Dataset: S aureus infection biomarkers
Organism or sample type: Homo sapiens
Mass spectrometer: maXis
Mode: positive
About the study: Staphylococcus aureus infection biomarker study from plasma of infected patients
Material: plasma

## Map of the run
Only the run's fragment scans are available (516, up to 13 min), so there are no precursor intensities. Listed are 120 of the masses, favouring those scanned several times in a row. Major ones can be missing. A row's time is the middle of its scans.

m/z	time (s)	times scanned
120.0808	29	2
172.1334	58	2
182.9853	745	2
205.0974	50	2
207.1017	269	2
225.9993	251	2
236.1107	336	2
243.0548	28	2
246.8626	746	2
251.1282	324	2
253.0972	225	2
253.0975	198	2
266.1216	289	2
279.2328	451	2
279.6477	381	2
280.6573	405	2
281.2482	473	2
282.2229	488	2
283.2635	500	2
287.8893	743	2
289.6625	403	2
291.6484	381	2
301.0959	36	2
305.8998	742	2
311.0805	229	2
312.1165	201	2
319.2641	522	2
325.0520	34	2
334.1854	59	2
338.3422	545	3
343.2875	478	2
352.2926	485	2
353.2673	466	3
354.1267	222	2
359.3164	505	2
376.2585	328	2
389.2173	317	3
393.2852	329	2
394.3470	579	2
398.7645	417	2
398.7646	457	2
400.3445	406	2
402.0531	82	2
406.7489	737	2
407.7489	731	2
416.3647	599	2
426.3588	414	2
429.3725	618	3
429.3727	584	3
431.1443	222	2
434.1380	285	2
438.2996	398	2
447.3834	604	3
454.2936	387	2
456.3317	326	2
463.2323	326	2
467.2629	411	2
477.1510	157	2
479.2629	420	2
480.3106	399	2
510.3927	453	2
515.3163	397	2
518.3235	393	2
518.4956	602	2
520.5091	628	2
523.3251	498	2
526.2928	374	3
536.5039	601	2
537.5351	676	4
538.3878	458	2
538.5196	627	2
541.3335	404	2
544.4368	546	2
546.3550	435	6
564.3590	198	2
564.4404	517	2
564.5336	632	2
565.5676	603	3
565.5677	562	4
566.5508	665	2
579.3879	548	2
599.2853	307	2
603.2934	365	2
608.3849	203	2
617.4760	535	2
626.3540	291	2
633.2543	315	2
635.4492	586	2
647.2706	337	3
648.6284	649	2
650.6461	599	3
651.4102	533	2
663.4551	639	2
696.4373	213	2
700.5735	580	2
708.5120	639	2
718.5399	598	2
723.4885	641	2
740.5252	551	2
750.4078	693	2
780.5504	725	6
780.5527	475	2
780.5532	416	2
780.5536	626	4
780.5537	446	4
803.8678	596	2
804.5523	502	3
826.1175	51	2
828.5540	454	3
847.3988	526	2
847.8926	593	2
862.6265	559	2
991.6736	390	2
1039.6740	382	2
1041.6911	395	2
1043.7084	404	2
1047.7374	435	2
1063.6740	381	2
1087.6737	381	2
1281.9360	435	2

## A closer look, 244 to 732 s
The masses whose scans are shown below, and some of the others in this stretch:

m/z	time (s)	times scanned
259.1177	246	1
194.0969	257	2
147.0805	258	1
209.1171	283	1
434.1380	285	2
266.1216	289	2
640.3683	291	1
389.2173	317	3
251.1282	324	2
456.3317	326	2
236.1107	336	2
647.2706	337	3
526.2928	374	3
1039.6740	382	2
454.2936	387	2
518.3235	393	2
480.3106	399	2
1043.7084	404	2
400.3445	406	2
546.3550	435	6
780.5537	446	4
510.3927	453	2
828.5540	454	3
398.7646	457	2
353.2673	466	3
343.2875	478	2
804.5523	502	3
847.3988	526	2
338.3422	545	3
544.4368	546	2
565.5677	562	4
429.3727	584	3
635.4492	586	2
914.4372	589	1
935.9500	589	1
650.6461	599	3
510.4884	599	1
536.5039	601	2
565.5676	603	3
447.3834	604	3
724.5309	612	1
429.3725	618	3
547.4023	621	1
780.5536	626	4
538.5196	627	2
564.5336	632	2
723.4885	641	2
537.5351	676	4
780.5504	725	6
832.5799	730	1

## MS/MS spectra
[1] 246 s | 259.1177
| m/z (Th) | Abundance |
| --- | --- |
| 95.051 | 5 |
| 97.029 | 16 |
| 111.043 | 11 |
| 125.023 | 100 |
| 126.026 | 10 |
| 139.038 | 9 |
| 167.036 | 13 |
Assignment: C12H19O6+; most likely C12H18O6 as [M+H]+. No structure assigned. Confidence 0.86.
Peaks:
- 97.029 C5H5O2+
- 111.043 C6H7O2+
- 125.023 C6H5O3+
- 139.038 C7H7O3+

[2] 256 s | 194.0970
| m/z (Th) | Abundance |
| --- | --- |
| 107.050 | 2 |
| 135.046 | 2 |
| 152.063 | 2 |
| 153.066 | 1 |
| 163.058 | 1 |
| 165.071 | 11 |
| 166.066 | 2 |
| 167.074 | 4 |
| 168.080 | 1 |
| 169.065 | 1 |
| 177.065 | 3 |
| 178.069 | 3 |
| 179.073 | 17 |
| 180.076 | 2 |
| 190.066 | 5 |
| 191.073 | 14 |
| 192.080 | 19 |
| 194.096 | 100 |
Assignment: Ion formula C14H12N+; adduct and structure open. This scan alone may not settle the call.

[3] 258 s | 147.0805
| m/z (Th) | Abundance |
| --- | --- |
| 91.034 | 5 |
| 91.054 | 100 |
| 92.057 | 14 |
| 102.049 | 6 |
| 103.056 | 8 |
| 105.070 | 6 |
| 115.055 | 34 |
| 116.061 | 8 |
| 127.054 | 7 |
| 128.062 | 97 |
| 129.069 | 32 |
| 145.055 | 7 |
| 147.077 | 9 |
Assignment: Tentative composition C10H11O+. Confidence 0.85.
Peaks:
- 91.054 C7H7+ (loss of C3H4O)
- 105.070 C8H9+ (loss of C2H2O)
- 115.055 C9H7+ (loss of CH4O)
- 128.062 C10H8+•

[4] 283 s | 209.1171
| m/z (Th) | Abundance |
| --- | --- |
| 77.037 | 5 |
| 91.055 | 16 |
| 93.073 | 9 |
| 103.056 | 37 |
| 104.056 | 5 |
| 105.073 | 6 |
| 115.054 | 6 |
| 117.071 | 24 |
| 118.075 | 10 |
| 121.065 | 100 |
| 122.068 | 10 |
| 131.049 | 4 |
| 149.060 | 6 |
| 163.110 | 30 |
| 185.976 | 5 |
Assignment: Tentative composition C12H17O3+. The call may need more than this one scan. Confidence 0.68.
Peaks:
- 91.055 C7H7+
- 115.054 C9H7+
- 117.071 C9H9+ (loss of C3H8O3)
- 121.065 C8H9O+ (loss of C4H8O2)
- 131.049 C9H7O+
- 149.060 C9H9O2+ (loss of C3H8O)

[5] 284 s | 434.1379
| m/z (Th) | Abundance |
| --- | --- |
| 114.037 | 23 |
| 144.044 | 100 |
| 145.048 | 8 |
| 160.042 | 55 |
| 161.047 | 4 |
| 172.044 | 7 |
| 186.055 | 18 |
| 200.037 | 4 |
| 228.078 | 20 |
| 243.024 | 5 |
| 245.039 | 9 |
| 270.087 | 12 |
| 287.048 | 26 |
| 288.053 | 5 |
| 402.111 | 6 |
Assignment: Tentatively COC(=O)C(NC(=O)c1c(-c2ccccc2)noc1C)C1NC(C(=O)O)C(C)(C)S1 or a related isomer (C20H23N3O6S, [M+H]+). Confidence 0.52.
Ranked candidates for C20H23N3O6S [M+H]+:
- COC(=O)C(NC(=O)c1c(-c2ccccc2)noc1C)C1NC(C(=O)O)C(C)(C)S1, p=27%
- something else, p=73%
Peaks:
- 114.037 C5H8NS+
- 144.044 C9H6NO+
- 160.042 C6H10NO2S+
- 172.044 C7H10NO2S+
- 200.037 C8H10NO3S+
- 243.024 C12H7N2O2S+
- 245.039 C12H9N2O2S+
- 270.087 C14H12N3O3+
- 287.048 C14H11N2O3S+
- 402.111 C19H20N3O5S+ (loss of CH4O)

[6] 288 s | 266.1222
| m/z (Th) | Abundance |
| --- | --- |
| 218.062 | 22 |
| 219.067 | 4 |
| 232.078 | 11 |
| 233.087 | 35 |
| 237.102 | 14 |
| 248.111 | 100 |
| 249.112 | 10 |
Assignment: Losses from the precursor: H2O to 248.111. Formula candidates: C14H20NO2S+ 0.38.

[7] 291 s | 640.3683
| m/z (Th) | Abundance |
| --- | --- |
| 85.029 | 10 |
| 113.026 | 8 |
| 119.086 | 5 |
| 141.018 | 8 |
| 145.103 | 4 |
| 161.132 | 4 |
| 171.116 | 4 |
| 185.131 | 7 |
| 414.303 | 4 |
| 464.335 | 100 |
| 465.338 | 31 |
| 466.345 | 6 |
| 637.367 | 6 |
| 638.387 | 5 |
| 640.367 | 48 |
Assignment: Losses from the precursor: C6H8O6 to 464.335. By mass alone: 85.029 C4H5O2+.

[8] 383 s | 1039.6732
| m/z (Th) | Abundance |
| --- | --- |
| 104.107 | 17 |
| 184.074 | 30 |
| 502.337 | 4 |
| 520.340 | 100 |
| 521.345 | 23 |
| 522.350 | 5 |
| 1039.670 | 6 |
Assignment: Tentative composition C52H101N2O14P2+. This scan alone may not settle the call. Some main peaks are unassigned, so the spectrum may be mixed.

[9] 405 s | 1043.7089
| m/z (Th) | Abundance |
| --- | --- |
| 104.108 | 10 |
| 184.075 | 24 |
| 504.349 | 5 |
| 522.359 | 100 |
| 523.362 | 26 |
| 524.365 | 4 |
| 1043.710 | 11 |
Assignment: Ion formula C52H105N2O14P2+; adduct and structure open. Some main peaks are unassigned, so the spectrum may be mixed.

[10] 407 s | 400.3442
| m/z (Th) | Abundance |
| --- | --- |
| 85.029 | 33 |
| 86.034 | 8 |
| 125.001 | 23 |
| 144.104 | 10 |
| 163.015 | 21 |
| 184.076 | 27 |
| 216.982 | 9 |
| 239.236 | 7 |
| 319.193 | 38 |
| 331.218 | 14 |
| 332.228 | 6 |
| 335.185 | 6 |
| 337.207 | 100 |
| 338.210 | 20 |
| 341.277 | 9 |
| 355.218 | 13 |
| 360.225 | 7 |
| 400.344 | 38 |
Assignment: Tentative composition C23H46NO4+. This scan alone may not settle the call. Some main peaks are unassigned, so the spectrum may be mixed.

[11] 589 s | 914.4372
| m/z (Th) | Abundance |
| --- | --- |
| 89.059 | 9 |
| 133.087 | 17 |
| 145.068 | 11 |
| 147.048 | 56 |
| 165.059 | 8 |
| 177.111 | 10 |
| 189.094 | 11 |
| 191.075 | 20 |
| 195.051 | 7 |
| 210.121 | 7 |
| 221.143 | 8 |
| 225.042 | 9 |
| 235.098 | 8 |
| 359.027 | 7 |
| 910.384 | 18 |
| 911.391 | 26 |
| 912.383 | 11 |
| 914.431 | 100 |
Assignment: By mass alone: 133.087 C6H13O3+, 89.059 C4H9O2+.

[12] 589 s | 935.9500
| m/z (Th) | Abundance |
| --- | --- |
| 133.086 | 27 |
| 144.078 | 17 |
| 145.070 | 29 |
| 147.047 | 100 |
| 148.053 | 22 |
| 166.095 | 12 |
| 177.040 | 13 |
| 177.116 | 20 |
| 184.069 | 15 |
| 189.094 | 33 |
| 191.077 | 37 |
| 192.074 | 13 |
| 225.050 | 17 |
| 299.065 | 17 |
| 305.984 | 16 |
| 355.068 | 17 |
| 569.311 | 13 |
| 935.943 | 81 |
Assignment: No confident match or formula.

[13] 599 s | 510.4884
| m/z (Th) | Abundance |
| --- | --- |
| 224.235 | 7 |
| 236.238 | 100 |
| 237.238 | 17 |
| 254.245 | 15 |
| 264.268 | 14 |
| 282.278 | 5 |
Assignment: Likely the lipid Cer 32:1;O2 (C32H63NO3, [M+H]+). Confidence 0.84.
Peaks:
- 236.238 C16H30N+
- 264.268 C18H34N+

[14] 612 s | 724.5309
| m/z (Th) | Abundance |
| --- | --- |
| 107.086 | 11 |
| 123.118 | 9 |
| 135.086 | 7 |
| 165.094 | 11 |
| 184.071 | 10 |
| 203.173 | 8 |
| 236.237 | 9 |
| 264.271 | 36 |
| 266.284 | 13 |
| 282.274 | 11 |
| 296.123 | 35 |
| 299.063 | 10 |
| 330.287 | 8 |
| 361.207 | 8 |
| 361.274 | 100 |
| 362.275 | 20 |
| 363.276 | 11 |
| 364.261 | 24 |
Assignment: Tentative composition C41H75NO7P+. Confidence 0.77.
Peaks:
- 107.086 C8H11+
- 123.118 C9H15+
- 236.237 C16H30N+
- 264.271 C18H34N+
- 266.284 C18H36N+
- 361.274 C23H37O3+
- 364.261 C18H39NO4P+

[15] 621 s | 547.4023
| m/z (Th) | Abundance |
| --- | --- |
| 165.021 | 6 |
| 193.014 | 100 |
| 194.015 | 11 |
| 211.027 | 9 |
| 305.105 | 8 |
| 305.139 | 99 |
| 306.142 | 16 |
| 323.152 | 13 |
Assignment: C33H55O6+; most likely C33H54O6 as [M+H]+. No structure assigned. Confidence 0.97.
Ranked candidates for C33H54O6 [M+H]+:
- Tris(2-ethylhexyl)trimellitate, CCCCC(CC)COC(=O)c1ccc(C(=O)OCC(CC)CCCC)c(C(=O)OCC(CC)CCCC)c1, p=27%
- trioctyl benzene-1,2,4-tricarboxylate, CCCCCCCCOC(=O)c1ccc(C(=O)OCCCCCCCC)c(C(=O)OCCCCCCCC)c1, p=19%
- tris(6-methylheptyl) benzene-1,2,4-tricarboxylate, CC(C)CCCCCOC(=O)c1ccc(C(=O)OCCCCCC(C)C)c(C(=O)OCCCCCC(C)C)c1, p=5%
- trioctan-2-yl benzene-1,2,4-tricarboxylate, CCCCCCC(C)OC(=O)c1ccc(C(=O)OC(C)CCCCCC)c(C(=O)OC(C)CCCCCC)c1, p=4%
- something else, p=45%
Peaks:
- 193.014 C9H5O5+
- 305.139 C17H21O5+

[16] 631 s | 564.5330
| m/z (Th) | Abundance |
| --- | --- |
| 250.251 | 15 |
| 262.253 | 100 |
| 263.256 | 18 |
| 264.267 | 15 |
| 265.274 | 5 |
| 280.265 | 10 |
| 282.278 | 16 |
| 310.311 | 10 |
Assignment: Tentatively the lipid Cer 36:2;O2 (C36H69NO3, [M+H]+). Confidence 0.68.
Peaks:
- 262.253 C18H32N+
- 264.267 C18H34N+
- 280.265 C18H34NO+
- 282.278 C18H36NO+
- 310.311 C20H40NO+

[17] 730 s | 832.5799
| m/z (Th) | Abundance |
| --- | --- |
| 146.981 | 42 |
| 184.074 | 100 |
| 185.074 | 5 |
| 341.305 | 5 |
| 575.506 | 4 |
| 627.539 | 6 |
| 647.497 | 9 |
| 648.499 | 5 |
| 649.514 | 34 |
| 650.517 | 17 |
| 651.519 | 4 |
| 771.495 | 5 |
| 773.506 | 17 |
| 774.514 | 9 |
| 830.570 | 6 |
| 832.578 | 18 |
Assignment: Tentative composition C46H84NNaO8P+. Confidence 0.61. Class: Glycerophospholipids.
Peaks:
- 146.981 C2H5NaO4P+
- 341.305 C21H41O3+
- 575.506 C37H67O4+
- 773.506 C43H75NaO8P+ (loss of C3H9N)
- 832.578 C46H84NNaO8P+ precursor

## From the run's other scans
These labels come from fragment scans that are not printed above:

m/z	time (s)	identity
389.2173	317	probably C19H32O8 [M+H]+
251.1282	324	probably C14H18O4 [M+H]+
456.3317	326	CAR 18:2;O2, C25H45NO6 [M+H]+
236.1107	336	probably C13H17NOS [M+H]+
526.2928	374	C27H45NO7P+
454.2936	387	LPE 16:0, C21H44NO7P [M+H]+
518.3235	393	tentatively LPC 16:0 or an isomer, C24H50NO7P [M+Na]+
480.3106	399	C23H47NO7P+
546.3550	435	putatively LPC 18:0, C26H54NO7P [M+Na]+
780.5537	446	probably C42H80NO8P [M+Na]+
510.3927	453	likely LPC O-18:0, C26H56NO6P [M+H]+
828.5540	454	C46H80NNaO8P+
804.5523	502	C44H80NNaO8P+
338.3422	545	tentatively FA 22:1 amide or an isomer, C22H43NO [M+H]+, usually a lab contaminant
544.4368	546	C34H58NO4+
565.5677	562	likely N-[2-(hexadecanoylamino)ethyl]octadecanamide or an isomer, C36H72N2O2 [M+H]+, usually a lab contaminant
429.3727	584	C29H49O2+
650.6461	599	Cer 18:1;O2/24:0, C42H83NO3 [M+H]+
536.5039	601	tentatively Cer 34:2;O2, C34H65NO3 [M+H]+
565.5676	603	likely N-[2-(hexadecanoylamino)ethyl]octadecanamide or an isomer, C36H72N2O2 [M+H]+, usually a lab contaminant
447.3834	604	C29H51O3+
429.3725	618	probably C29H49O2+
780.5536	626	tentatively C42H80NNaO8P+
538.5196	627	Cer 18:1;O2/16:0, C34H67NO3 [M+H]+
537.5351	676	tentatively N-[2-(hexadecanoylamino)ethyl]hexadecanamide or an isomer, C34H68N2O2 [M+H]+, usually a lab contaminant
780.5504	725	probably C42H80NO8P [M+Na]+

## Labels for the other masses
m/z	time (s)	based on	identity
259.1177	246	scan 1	probably C12H18O6 [M+H]+
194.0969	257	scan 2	probably C14H12N+
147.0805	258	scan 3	tentatively C10H11O+
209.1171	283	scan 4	tentatively C12H17O3+
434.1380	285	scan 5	tentatively COC(=O)C(NC(=O)c1c(-c2ccccc2)noc1C)C1NC(C(=O)O)C(C)(C)S1 or an isomer, C20H23N3O6S [M+H]+
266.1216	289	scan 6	unknown
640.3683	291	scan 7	unknown
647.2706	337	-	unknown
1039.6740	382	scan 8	tentatively C52H101N2O14P2+ (the spectrum may be mixed)
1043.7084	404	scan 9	probably C52H105N2O14P2+ (the spectrum may be mixed)
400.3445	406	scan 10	tentatively C23H46NO4+ (the spectrum may be mixed)
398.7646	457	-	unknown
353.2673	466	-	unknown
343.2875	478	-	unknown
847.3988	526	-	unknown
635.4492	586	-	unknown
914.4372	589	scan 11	unknown
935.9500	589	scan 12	unknown
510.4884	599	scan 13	likely Cer 32:1;O2, C32H63NO3 [M+H]+
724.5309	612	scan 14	tentatively C41H75NO7P+
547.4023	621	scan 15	probably C33H54O6 [M+H]+
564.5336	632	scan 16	tentatively Cer 36:2;O2, C36H69NO3 [M+H]+
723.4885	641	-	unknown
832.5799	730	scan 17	tentatively C46H84NNaO8P+